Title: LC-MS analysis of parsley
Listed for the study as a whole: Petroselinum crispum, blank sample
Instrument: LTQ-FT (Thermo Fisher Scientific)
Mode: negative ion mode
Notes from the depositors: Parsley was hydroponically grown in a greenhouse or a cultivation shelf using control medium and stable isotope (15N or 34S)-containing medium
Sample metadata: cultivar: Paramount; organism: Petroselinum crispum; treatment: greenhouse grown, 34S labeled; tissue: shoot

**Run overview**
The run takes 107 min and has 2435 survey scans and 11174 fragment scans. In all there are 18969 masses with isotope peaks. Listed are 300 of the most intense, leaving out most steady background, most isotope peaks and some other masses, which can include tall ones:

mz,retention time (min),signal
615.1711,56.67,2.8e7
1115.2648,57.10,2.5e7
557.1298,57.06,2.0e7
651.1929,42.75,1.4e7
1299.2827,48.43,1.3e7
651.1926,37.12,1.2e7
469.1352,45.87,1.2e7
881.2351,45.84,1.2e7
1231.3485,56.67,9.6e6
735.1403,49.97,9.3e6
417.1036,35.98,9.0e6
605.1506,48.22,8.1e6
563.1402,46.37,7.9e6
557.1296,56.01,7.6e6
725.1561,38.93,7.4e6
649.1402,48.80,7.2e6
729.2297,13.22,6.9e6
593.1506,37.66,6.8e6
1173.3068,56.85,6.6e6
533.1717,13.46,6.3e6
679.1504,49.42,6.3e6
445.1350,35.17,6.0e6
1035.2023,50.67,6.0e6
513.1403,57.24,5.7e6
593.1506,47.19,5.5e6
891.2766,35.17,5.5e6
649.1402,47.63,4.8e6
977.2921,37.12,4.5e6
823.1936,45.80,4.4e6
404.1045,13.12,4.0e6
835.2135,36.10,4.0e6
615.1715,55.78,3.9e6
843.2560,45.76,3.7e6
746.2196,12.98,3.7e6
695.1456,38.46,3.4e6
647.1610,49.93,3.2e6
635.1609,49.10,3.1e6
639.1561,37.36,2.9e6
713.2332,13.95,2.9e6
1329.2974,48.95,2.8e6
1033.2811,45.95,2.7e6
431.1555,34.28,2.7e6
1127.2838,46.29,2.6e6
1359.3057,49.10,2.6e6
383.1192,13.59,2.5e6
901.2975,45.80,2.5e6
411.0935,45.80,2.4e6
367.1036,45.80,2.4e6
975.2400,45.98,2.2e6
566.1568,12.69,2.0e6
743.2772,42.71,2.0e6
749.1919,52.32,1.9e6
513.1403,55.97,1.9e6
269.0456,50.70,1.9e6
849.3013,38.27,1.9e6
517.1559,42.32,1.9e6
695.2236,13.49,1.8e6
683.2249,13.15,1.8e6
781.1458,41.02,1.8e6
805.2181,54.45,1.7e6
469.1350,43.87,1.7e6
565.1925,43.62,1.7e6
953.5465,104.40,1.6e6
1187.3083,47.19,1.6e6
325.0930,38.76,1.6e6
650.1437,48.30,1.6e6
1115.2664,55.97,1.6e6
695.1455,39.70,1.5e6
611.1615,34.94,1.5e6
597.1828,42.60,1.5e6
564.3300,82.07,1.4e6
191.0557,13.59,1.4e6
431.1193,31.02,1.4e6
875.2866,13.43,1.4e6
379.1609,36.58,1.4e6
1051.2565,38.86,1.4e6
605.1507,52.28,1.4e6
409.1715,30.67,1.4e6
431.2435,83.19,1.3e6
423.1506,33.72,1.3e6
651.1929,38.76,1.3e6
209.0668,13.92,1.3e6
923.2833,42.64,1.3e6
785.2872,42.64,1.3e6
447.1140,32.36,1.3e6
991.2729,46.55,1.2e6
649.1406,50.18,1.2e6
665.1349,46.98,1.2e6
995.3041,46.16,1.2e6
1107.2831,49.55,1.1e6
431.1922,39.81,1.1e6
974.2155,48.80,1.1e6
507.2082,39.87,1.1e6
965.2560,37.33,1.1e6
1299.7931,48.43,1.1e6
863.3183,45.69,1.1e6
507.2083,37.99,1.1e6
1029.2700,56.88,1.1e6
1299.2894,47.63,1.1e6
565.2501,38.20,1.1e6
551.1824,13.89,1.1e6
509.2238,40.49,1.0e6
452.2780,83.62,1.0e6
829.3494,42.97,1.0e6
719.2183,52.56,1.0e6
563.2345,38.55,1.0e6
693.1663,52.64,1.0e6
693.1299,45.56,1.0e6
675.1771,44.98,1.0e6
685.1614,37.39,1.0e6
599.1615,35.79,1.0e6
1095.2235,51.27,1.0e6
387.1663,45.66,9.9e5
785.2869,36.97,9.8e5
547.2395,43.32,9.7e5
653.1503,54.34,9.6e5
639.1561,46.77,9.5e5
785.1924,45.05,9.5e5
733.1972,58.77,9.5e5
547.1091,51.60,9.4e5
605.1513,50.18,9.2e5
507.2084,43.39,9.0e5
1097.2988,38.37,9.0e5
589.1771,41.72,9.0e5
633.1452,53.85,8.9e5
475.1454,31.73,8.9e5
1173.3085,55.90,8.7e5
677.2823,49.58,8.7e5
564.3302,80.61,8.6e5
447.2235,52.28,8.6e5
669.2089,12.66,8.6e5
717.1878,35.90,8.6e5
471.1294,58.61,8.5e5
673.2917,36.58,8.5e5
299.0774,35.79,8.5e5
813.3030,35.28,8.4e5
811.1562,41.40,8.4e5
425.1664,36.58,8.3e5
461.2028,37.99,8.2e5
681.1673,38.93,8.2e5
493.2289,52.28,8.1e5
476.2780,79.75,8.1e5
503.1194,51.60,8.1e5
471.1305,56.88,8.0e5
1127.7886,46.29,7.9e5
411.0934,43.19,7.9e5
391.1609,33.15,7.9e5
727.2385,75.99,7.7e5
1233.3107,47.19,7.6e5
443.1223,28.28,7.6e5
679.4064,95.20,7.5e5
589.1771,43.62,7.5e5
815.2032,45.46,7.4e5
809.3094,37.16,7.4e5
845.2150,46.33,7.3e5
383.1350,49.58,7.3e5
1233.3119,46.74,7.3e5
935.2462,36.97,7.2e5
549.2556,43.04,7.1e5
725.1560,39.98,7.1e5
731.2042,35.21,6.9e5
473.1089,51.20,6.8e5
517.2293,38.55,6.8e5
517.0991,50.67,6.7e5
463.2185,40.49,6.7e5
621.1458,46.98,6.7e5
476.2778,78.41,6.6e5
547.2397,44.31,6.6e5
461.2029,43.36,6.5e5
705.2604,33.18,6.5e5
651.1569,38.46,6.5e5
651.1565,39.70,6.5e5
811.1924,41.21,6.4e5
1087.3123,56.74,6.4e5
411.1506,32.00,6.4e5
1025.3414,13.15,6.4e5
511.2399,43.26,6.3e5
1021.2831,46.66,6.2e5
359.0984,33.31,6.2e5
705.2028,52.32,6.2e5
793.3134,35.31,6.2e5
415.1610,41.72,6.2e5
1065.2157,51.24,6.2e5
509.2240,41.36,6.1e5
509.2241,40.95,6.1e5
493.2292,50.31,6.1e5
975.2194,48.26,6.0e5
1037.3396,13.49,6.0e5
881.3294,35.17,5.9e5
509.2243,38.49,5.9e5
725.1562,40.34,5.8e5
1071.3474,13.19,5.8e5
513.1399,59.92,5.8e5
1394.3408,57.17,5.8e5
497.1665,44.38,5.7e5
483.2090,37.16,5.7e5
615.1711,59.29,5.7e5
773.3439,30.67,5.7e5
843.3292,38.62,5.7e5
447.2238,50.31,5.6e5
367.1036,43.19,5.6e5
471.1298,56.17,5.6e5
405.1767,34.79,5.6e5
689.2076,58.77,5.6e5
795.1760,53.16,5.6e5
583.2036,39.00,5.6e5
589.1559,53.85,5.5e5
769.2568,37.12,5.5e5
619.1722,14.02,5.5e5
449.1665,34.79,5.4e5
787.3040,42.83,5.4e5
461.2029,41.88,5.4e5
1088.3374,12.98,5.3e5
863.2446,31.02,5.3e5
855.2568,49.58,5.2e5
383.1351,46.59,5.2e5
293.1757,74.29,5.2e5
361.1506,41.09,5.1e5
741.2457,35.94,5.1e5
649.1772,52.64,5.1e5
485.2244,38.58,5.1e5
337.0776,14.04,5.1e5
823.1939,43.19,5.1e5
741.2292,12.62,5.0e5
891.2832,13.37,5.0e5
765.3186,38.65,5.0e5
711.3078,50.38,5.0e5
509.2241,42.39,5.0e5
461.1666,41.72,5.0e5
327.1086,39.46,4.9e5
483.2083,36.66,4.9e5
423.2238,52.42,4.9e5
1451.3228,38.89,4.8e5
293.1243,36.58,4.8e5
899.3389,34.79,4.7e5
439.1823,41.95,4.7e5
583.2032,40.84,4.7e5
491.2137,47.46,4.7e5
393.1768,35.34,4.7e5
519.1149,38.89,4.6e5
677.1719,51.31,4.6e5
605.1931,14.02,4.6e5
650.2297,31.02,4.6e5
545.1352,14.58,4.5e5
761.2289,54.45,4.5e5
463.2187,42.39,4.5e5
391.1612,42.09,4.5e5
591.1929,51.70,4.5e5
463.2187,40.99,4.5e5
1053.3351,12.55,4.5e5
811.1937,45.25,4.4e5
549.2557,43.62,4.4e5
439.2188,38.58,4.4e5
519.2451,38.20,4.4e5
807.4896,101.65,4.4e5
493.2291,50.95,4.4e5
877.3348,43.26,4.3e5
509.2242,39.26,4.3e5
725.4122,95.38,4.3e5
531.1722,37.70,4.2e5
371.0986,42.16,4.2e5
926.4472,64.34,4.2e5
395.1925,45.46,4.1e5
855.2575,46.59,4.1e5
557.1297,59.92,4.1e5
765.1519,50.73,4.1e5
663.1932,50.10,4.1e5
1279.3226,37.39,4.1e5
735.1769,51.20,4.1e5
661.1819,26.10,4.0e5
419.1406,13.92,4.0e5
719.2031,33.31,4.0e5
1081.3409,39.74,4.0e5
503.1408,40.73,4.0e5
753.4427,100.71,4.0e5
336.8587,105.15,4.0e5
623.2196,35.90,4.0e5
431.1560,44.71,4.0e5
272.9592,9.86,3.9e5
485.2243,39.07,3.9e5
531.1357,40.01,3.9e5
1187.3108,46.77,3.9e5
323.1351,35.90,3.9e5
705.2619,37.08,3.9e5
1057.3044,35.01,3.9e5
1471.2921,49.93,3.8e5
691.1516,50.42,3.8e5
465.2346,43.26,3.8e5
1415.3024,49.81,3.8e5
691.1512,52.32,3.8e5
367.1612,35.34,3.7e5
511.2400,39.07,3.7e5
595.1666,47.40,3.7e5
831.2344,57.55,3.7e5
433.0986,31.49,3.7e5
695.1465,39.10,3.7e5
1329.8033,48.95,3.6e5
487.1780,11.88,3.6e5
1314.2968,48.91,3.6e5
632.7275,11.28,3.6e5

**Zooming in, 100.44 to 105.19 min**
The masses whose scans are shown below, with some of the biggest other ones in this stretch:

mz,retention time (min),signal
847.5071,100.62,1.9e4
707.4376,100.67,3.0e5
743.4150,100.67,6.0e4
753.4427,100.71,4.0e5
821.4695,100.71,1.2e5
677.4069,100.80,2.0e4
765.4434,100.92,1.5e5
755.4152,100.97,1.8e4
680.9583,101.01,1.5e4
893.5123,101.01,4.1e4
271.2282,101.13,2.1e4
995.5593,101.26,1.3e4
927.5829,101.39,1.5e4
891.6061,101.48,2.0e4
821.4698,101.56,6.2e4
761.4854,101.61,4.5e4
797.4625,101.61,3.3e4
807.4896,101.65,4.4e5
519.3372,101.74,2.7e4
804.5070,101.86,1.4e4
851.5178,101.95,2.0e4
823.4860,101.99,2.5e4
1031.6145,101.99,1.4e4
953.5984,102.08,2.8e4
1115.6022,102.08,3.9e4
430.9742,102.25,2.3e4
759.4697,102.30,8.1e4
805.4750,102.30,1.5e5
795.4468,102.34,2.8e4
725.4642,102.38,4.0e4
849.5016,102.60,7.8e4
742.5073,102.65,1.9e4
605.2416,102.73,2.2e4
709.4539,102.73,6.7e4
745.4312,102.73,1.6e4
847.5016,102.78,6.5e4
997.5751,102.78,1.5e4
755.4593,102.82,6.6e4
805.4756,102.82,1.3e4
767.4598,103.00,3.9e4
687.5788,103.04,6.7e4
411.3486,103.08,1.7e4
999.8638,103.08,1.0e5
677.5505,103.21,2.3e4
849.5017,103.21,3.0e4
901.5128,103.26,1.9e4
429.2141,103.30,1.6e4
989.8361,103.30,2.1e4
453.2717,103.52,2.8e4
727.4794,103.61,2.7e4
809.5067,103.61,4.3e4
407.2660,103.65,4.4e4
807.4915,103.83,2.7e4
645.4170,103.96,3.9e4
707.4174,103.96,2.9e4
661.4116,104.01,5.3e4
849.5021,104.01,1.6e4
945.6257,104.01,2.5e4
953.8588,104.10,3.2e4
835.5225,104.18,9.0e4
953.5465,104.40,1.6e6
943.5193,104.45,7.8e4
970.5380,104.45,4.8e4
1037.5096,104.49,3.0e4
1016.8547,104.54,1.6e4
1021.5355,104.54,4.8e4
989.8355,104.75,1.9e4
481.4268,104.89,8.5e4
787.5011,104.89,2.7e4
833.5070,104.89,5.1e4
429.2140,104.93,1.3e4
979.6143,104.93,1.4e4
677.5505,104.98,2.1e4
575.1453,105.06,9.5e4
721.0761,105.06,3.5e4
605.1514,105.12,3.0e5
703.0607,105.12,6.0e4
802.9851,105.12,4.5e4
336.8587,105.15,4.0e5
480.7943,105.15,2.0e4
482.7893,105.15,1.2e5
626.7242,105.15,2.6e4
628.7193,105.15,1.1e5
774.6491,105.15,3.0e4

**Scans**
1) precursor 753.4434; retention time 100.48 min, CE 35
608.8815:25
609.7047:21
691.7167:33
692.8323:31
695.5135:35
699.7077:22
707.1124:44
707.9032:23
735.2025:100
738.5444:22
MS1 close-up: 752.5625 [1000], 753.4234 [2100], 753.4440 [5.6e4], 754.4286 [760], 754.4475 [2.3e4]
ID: Best ion formula, uncertain: C40H65O13-. A better scan would help confirm this. Much of the strong signal is not assigned to this ion.

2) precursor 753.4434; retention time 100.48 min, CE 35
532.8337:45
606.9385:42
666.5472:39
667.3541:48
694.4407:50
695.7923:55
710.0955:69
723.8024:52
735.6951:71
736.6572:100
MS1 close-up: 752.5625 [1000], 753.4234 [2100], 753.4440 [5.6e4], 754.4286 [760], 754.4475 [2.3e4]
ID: Best ion formula, uncertain: C40H65O13-. A better scan would help confirm this. Much of the strong signal is not assigned to this ion.

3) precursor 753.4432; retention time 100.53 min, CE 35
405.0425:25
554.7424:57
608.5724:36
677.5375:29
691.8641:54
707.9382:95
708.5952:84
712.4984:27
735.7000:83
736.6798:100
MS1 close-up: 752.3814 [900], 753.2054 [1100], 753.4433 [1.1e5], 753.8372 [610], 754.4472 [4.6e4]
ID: Best ion formula, uncertain: C40H65O13-. Much of the strong signal is not assigned to this ion.

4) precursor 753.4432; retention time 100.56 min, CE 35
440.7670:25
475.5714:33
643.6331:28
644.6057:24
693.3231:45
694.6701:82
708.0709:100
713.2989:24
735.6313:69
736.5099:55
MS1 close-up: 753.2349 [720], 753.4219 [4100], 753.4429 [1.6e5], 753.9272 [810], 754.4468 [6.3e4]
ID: Best ion formula, uncertain: C40H65O13-. A better scan would help confirm this. Much of the strong signal is not assigned to this ion.

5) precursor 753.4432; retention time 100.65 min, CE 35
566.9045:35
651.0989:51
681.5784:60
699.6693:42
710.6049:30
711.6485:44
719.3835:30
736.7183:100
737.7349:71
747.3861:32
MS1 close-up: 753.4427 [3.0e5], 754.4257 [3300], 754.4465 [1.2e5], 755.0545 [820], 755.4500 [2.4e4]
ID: Best ion formula, uncertain: C40H65O13-. Much of the strong signal is not assigned to this ion.

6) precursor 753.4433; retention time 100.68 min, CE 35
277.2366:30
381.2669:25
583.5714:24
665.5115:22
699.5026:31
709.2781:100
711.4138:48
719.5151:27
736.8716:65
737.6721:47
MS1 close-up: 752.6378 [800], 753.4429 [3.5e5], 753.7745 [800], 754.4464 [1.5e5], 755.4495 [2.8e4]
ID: Best ion formula, uncertain: C40H65O13-. A better scan would help confirm this. Much of the strong signal is not assigned to this ion.

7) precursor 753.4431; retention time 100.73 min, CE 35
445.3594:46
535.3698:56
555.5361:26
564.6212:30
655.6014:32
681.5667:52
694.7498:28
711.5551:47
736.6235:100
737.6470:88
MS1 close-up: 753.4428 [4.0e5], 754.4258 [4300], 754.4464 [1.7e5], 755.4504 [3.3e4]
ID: Best ion formula, uncertain: C40H65O13-. A better scan would help confirm this. Much of the strong signal is not assigned to this ion.

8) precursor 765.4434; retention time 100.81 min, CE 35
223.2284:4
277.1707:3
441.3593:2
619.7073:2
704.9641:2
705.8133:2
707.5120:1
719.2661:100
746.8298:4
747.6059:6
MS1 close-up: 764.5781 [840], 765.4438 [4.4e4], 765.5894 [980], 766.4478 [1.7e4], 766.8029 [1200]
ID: Best ion formula, uncertain: C41H65O13-. A better scan would help confirm this. Much of the strong signal is not assigned to this ion.

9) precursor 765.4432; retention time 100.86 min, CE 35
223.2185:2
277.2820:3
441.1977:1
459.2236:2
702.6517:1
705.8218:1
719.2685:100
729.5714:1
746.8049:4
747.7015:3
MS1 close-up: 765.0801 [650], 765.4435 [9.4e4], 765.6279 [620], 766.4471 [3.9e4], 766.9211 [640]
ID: Best ion formula, uncertain: C41H65O13-. A better scan would help confirm this. Much of the strong signal is not assigned to this ion.

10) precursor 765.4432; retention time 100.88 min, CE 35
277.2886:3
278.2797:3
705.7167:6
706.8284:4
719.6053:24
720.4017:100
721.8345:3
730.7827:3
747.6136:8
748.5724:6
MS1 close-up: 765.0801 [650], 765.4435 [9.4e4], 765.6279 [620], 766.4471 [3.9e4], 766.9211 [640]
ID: Best ion formula, uncertain: C41H65O13-. A better scan would help confirm this. Much of the strong signal is not assigned to this ion.

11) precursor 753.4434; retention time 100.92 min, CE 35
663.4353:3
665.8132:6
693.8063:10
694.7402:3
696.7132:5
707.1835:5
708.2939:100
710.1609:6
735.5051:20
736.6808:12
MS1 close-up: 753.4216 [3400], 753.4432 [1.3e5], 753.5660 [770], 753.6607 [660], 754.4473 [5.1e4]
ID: Best ion formula, uncertain: C40H65O13-. A better scan would help confirm this. Much of the strong signal is not assigned to this ion.

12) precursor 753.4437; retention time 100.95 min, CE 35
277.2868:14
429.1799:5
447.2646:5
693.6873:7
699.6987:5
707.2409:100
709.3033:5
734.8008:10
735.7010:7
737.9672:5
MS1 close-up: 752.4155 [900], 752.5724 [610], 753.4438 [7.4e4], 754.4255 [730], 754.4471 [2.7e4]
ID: Best ion formula, uncertain: C40H65O13-. A better scan would help confirm this. Much of the strong signal is not assigned to this ion.

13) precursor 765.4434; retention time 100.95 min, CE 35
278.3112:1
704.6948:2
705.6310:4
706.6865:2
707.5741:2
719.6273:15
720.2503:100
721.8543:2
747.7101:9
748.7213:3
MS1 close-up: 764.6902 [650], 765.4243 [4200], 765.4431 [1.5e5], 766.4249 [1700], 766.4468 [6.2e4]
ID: Best ion formula, uncertain: C41H65O13-. A better scan would help confirm this. Much of the strong signal is not assigned to this ion.

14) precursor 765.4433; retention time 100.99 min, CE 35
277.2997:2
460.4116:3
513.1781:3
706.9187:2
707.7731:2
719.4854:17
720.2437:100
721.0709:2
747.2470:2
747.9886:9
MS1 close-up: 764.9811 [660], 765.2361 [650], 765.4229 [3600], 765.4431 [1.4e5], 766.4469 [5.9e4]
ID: Best ion formula, uncertain: C41H65O13-. A better scan would help confirm this. Much of the strong signal is not assigned to this ion.

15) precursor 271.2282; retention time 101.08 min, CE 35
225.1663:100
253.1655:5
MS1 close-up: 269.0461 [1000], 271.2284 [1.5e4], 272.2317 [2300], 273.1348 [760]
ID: Ion formula C16H31O3-; adduct and structure open. A better scan would help confirm this. Much of the strong signal is not assigned to this ion.

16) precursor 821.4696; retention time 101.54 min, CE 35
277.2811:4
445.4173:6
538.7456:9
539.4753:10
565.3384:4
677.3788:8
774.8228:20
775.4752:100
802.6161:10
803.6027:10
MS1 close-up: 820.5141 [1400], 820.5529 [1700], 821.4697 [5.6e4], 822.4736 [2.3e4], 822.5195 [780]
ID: Best ion formula, uncertain: C44H69O14-.

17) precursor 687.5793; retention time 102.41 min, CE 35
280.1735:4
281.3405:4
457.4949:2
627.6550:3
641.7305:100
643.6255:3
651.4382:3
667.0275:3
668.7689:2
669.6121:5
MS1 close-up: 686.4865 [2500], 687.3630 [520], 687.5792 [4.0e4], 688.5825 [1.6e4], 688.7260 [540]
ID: Likely inorganic or metal-containing ion. Estimated probability 0.65.

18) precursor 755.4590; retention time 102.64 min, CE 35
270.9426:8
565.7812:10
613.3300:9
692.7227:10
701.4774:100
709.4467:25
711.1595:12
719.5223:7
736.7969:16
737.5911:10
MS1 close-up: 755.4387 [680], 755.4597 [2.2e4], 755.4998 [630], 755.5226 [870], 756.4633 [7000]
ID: Best ion formula, uncertain: C40H67O13-. Much of the strong signal is not assigned to this ion.

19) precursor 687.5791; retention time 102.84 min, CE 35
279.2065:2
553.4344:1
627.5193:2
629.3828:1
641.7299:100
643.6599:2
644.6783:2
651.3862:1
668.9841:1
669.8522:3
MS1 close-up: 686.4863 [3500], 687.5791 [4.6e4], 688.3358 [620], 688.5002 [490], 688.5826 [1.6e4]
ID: Best ion formula, uncertain: C40H79O8-. A better scan would help confirm this. Much of the strong signal is not assigned to this ion.

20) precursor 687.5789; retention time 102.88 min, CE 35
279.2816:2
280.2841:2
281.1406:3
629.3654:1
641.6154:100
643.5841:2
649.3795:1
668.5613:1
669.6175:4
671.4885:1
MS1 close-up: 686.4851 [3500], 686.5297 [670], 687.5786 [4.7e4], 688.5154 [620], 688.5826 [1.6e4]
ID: Best ion formula, uncertain: C40H79O8-. A better scan would help confirm this. Much of the strong signal is not assigned to this ion.

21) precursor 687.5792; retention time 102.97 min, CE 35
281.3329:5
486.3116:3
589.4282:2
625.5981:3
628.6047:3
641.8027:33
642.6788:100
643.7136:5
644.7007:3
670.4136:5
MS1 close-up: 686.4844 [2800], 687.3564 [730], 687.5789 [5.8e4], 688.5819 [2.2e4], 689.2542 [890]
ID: Best ion formula, uncertain: C40H79O8-. A better scan would help confirm this. Much of the strong signal is not assigned to this ion.

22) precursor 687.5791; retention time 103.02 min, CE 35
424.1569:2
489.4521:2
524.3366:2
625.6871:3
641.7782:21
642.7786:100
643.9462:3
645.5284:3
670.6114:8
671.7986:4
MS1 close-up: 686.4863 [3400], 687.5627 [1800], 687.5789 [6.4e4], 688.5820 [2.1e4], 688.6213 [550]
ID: Likely inorganic or metal-containing ion. Estimated probability 0.65.

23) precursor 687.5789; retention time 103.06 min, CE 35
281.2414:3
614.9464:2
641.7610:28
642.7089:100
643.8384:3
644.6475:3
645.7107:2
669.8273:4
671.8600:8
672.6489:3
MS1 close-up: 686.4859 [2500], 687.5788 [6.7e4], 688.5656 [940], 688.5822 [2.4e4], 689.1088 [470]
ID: Likely inorganic or metal-containing ion. Estimated probability 0.65.

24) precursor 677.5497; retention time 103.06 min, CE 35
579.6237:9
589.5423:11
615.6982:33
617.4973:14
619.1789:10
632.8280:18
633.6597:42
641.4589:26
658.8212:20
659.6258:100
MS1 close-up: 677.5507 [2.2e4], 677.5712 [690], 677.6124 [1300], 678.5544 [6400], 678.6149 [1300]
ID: Likely inorganic or metal-containing ion. Estimated probability 0.65.

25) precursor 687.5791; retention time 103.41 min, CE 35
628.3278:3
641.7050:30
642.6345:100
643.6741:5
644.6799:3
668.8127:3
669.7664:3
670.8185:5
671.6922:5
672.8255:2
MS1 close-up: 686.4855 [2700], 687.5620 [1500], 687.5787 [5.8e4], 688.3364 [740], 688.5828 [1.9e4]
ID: Likely inorganic or metal-containing ion. Estimated probability 0.65.

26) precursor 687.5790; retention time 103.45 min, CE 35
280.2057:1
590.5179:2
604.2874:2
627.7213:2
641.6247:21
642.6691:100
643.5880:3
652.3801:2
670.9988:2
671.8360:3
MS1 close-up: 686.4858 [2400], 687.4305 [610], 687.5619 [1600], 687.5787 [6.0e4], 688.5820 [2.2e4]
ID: Likely inorganic or metal-containing ion. Estimated probability 0.65.

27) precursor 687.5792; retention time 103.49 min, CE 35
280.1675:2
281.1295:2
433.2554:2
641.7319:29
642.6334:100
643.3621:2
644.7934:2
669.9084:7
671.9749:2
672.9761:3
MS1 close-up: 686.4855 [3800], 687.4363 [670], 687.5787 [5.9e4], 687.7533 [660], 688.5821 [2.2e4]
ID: Likely inorganic or metal-containing ion. Estimated probability 0.65.

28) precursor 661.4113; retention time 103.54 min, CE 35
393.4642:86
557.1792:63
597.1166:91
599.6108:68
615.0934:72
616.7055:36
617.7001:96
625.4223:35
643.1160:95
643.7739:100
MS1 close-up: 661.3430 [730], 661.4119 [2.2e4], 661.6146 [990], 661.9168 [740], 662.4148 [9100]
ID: Best ion formula, uncertain: C41H57O7-. A better scan would help confirm this. Much of the strong signal is not assigned to this ion.

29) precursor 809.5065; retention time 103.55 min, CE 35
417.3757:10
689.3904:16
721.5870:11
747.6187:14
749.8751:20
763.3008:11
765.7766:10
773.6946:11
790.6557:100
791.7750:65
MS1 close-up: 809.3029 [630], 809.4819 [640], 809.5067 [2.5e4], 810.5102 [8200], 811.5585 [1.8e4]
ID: Best ion formula, uncertain: C44H73O13-. A better scan would help confirm this. Much of the strong signal is not assigned to this ion.

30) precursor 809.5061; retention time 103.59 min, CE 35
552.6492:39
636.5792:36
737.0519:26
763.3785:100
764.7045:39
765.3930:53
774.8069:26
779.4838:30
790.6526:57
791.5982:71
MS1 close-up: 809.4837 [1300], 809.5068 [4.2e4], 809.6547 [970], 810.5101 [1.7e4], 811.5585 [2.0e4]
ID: Best ion formula, uncertain: C44H73O13-. Much of the strong signal is not assigned to this ion.

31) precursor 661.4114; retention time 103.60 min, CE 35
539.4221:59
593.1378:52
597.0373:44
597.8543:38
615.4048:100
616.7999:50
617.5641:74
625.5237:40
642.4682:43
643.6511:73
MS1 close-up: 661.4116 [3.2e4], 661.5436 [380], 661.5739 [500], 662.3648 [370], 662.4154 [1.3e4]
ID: Best ion formula, uncertain: C41H57O7-. Much of the strong signal is not assigned to this ion.

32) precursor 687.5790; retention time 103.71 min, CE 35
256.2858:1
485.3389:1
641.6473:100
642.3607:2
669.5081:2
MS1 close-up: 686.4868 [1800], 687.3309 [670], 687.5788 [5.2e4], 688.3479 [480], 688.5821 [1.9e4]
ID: Likely inorganic or metal-containing ion. Estimated probability 0.65.

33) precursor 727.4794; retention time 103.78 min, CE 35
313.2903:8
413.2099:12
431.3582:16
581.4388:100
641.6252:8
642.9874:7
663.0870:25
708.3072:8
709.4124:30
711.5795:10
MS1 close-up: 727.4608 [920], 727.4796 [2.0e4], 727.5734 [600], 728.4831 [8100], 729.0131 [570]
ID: Ranked ion formulas (unconfirmed): C35H73N2O9P2- 0.09. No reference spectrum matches.

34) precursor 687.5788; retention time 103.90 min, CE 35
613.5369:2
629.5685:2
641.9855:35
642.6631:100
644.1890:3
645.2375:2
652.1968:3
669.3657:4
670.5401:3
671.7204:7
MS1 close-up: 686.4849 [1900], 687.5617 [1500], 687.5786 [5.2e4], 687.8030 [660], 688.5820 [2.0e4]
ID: Likely inorganic or metal-containing ion. Estimated probability 0.65.

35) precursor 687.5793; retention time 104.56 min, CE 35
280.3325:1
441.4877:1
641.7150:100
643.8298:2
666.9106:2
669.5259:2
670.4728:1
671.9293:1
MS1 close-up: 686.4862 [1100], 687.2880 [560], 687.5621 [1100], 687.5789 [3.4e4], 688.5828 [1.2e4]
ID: Likely inorganic or metal-containing ion. Estimated probability 0.65.

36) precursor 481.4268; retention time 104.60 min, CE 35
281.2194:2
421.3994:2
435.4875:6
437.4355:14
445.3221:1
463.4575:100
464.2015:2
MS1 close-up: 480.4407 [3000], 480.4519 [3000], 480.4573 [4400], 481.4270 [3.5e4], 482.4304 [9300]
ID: Ion formula C30H57O4-; adduct and structure open. A better scan would help confirm this. Much of the strong signal is not assigned to this ion.

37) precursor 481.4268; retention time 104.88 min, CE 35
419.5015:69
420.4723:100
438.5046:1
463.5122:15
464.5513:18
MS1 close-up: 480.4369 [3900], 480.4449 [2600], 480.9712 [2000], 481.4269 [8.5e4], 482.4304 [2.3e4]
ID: Best ion formula, uncertain: C30H57O4-. A better scan would help confirm this. Much of the strong signal is not assigned to this ion.

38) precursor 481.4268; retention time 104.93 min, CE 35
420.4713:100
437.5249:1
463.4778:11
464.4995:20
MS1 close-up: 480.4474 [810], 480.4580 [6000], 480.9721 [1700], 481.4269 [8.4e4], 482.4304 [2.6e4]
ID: Best ion formula, uncertain: C30H57O4-. A better scan would help confirm this. Much of the strong signal is not assigned to this ion.

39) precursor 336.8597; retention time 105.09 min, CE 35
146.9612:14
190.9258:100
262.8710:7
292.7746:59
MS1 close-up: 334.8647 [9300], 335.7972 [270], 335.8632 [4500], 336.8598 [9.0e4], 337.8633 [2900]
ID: Likely inorganic or metal-containing ion. A better scan would help confirm this. Estimated probability 0.78.

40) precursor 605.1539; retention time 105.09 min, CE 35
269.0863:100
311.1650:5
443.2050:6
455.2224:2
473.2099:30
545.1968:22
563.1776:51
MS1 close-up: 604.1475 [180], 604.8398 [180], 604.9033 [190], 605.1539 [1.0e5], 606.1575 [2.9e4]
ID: Ion formula C28H29O15-; adduct and structure open. A better scan would help confirm this. Much of the strong signal is not assigned to this ion.

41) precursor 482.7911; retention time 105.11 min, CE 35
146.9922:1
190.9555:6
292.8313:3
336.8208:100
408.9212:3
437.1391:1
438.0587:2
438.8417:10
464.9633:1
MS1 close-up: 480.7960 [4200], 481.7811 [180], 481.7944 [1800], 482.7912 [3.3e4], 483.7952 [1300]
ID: Likely inorganic or metal-containing ion. Estimated probability 0.65.

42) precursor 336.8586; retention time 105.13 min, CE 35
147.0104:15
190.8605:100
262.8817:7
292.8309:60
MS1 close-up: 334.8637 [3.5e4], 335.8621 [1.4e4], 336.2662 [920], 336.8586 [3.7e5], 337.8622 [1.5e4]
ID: Likely inorganic or metal-containing ion. Estimated probability 0.65.

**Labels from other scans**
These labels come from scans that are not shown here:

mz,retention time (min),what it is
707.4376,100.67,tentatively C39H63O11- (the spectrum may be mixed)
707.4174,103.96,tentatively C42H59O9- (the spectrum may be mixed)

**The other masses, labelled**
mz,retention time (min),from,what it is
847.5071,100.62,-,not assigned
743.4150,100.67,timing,probably [M+Cl]- of the molecule that gives 707.4376 (tentatively C39H64O11)
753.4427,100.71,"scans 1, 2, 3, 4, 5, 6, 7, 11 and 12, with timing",probably [M+HCOO]- of the molecule that gives 707.4376 (tentatively C39H64O11)
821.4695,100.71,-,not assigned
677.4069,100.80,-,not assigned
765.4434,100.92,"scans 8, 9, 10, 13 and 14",tentatively C41H65O13- (the spectrum may be mixed)
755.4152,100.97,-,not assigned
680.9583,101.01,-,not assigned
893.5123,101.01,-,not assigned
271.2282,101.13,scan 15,probably C16H31O3- (the spectrum may be mixed)
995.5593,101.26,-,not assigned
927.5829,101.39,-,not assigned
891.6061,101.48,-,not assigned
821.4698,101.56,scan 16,tentatively C44H69O14-
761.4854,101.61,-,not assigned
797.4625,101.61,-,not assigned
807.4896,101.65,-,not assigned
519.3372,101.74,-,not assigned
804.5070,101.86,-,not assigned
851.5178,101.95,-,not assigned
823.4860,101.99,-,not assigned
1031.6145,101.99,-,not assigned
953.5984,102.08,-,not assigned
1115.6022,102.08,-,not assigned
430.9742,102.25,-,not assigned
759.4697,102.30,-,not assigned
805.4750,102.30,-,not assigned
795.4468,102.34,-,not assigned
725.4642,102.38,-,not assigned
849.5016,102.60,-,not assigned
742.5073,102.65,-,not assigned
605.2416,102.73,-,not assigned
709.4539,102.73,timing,probably [M-H]- of the molecule that gives 755.4593 (tentatively C39H66O11)
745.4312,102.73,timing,probably [M+Cl]- of the molecule that gives 755.4593 (tentatively C39H66O11)
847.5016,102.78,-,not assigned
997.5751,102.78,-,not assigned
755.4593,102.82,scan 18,"tentatively C40H67O13- (the spectrum may be mixed), which with 709.4539 and 745.4312 fits [M+HCOO]- of C39H66O11"
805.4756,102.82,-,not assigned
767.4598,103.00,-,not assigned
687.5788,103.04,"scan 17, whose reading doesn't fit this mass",not assigned
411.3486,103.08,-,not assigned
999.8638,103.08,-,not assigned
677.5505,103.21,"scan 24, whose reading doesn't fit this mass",not assigned
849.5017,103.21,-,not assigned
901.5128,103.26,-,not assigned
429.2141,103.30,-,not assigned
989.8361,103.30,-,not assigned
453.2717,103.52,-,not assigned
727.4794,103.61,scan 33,not assigned
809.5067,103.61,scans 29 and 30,tentatively C44H73O13- (the spectrum may be mixed)
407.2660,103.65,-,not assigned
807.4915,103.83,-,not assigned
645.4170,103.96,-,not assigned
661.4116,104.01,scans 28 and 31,tentatively C41H57O7- (the spectrum may be mixed)
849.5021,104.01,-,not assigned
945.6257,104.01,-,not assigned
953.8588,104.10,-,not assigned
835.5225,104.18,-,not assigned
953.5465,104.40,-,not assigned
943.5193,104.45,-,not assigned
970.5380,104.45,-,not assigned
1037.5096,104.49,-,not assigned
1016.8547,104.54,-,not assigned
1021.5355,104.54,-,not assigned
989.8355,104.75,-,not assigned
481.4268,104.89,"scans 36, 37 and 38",probably C30H57O4- (the spectrum may be mixed)
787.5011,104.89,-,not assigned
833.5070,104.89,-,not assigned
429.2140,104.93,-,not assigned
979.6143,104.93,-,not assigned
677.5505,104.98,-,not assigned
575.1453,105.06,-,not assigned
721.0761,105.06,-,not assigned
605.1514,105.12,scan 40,probably C28H29O15- (the spectrum may be mixed)
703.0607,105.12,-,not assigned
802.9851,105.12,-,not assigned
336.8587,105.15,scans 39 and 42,probably an inorganic or metal-containing ion
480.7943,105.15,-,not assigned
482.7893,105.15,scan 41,probably an inorganic or metal-containing ion
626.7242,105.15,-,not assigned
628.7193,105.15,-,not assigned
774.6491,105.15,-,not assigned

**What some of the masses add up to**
- At 100.67 min, 3 masses probably come from one molecule, C39H64O11: 707.4376 [M-H]-, 753.4427 [M+HCOO]- and 743.4150 [M+Cl]-.
- At 102.82 min, 3 masses probably come from one molecule, C39H66O11: 755.4593 [M+HCOO]-, 709.4539 [M-H]- and 745.4312 [M+Cl]-.